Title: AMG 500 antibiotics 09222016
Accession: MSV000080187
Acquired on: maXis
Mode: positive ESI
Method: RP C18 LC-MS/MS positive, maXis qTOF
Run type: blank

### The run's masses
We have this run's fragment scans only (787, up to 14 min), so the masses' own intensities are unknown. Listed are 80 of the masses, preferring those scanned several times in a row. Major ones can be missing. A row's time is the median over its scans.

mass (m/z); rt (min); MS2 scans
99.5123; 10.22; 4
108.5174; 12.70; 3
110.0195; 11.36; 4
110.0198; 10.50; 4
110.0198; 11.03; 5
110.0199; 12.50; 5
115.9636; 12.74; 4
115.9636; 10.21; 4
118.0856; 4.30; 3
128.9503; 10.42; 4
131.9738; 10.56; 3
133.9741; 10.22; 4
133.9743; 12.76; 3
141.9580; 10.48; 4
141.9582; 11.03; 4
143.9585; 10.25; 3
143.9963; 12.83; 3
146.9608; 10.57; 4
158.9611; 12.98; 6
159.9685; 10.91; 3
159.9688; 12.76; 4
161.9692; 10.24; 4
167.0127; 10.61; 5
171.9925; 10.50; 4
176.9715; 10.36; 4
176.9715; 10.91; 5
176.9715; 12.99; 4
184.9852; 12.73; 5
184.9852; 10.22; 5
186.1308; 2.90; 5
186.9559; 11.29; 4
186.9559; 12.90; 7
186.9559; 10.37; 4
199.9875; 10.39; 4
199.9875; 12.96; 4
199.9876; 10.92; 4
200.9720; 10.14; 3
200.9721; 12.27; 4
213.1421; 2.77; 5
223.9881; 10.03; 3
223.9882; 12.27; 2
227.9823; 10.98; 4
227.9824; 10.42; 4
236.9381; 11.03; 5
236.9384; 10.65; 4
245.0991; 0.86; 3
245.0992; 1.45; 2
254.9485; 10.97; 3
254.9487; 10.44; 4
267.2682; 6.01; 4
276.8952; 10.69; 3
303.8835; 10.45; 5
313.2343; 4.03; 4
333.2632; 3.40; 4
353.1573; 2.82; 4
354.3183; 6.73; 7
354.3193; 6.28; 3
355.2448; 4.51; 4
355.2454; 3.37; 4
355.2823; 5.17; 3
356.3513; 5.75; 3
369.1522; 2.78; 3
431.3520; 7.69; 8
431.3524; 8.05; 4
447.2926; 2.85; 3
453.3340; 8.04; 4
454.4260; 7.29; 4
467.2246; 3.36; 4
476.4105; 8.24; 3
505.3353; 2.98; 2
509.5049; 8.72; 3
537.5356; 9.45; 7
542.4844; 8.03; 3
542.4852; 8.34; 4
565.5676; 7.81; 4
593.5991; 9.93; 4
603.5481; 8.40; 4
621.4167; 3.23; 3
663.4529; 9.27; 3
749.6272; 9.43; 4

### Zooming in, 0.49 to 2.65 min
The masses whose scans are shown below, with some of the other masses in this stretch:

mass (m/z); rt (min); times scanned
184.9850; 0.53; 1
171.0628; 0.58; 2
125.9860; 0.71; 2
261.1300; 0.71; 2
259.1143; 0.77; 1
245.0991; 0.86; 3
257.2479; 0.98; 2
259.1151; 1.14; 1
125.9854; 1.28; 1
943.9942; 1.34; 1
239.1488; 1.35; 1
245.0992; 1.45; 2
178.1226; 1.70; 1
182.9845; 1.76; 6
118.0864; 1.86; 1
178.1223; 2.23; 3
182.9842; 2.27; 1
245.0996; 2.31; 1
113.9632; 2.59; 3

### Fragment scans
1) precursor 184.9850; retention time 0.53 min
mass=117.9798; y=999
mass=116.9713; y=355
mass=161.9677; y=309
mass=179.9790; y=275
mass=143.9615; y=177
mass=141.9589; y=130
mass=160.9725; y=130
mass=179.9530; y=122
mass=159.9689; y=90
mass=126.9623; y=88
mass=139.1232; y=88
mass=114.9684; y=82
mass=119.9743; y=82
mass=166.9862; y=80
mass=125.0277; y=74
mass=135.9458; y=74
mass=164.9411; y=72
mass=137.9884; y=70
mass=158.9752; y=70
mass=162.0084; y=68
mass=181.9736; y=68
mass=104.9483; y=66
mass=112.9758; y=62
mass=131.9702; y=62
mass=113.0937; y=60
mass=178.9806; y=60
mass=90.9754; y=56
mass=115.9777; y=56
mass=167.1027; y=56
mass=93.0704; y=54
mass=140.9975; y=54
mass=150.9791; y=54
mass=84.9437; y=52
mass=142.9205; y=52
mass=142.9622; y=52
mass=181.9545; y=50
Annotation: Formula: undetermined. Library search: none.

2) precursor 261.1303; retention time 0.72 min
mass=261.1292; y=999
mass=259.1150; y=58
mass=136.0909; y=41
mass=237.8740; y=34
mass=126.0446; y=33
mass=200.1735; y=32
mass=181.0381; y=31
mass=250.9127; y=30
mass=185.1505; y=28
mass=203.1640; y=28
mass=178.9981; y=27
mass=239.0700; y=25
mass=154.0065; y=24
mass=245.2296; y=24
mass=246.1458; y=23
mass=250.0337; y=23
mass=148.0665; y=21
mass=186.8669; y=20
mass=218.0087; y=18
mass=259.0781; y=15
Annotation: Ion formula probably C10H22NaO6+. Another ion of the same compound would help confirm this.

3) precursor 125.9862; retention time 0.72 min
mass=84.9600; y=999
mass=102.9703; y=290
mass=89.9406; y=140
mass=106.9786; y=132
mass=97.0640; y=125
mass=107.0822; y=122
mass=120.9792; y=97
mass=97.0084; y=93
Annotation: Probably not a sample metabolite as such: calcium adduct ion, CaC3H4NO2+.

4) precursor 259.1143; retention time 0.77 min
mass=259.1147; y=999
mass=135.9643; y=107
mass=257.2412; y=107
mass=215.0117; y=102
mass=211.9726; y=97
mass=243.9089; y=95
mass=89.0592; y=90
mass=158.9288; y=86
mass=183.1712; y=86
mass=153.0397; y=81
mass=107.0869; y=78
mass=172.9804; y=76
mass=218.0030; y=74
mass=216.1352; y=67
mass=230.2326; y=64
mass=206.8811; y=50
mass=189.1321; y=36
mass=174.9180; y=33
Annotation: Ion formula probably C10H20NaO6+. Another ion of the same compound would help confirm this.

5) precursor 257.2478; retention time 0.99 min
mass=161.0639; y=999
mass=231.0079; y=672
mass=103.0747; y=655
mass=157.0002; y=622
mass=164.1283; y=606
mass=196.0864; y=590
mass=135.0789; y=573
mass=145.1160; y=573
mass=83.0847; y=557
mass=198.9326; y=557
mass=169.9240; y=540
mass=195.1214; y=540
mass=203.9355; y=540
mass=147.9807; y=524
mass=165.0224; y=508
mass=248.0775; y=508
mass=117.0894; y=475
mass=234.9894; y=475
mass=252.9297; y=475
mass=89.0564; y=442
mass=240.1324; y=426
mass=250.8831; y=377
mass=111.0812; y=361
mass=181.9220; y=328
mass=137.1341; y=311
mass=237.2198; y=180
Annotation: Ion formula probably C16H33O2+. Much of the strong signal is not assigned to this ion.

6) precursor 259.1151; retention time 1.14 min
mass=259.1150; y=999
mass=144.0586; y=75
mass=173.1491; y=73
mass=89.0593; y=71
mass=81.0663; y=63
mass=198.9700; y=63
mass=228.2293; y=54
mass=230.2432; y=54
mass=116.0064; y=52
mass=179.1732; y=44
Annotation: Ion formula probably C10H20NaO6+. Another ion of the same compound would help confirm this.

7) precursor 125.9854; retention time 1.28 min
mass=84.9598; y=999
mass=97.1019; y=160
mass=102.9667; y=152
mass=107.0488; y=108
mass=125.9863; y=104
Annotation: Probably not a sample metabolite as such: calcium adduct ion, CaC3H4NO2+. A better scan would help confirm this.

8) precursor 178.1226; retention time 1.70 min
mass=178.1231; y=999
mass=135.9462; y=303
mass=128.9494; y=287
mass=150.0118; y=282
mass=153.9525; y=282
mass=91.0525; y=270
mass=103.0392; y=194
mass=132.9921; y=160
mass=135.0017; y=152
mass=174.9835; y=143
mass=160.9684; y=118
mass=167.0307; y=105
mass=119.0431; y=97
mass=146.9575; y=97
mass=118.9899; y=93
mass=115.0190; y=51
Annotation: Ion formula probably C11H16NO+. Much of the strong signal is not assigned to this ion.

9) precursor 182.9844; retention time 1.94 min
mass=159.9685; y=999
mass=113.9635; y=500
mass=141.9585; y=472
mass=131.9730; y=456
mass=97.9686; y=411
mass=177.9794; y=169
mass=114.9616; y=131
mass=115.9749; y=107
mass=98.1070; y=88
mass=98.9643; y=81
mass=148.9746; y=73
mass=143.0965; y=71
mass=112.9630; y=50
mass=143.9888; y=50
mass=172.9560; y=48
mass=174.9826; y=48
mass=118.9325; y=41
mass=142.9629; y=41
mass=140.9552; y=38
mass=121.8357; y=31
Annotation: Reads as inorganic or metal-containing ion.

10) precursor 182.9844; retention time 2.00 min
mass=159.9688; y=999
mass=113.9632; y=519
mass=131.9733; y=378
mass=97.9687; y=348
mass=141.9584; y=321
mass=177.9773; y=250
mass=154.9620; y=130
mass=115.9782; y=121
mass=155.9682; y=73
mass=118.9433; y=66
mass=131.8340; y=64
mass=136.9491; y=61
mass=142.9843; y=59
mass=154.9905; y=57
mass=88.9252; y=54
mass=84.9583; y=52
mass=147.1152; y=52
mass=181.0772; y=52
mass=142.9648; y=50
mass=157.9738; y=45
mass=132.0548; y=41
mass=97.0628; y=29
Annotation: Reads as inorganic or metal-containing ion.

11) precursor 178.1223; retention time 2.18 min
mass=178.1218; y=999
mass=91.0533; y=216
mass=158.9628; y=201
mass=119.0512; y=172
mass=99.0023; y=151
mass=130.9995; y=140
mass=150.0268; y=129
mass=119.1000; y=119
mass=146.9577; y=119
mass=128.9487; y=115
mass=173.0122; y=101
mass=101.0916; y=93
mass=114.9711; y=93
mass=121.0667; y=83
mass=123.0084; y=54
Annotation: Ion formula probably C11H16NO+. Much of the strong signal is not assigned to this ion.

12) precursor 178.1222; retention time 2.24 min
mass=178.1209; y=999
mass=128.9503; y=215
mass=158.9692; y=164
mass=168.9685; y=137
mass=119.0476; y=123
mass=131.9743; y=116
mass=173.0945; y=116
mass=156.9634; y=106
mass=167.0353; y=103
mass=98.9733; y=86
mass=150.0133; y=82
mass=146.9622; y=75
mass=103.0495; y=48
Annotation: Mass differences fit C3H9N to 119.0476. Formula: undetermined. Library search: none.

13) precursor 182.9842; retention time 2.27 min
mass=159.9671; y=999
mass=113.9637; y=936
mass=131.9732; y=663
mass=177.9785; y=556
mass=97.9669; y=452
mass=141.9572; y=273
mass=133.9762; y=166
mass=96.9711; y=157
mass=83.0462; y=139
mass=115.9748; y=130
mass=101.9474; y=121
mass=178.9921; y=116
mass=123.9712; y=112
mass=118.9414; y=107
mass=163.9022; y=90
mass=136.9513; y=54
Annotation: Reads as inorganic or metal-containing ion.

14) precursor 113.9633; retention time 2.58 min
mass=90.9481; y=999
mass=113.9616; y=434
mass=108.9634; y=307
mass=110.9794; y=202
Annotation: Probably not a sample metabolite as such: iron adduct ion, FeC2H4NO+. A better scan would help confirm this.

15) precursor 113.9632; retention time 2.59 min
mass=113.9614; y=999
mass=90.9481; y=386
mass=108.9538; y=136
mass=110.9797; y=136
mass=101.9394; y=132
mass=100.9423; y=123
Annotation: Probably not a sample metabolite as such: iron adduct ion, FeC2H4NO+. A better scan would help confirm this.

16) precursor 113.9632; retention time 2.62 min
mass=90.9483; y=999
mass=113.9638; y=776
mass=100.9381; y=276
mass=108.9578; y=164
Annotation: Probably not a sample metabolite as such: iron adduct ion, FeC2H4NO+. A better scan would help confirm this.

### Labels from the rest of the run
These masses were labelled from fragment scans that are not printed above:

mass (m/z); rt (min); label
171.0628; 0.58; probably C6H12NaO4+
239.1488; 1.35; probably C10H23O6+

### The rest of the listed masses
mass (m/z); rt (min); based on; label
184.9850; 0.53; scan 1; unknown
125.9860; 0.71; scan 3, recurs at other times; probably a calcium adduct ion (perhaps background, or a peak's tail)
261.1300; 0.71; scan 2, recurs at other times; tentatively C10H22NaO6+ (perhaps background, or a peak's tail)
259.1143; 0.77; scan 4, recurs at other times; tentatively C10H20NaO6+ (perhaps background, or a peak's tail)
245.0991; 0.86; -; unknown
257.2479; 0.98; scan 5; tentatively C16H33O2+ (the spectrum may be mixed)
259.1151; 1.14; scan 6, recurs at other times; tentatively C10H20NaO6+ (perhaps background, or a peak's tail)
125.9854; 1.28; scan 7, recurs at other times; probably a calcium adduct ion (perhaps background, or a peak's tail)
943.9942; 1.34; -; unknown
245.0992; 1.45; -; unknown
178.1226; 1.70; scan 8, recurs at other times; tentatively C11H16NO+ (the spectrum may be mixed) (perhaps background, or a peak's tail)
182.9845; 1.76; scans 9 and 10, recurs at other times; probably an inorganic or metal-containing ion (perhaps background, or a peak's tail)
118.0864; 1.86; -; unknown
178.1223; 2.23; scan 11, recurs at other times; tentatively C11H16NO+ (the spectrum may be mixed) (perhaps background, or a peak's tail)
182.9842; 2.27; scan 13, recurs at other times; probably an inorganic or metal-containing ion (perhaps background, or a peak's tail)
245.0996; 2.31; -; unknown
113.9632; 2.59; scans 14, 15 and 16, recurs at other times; probably an iron adduct ion (perhaps background, or a peak's tail)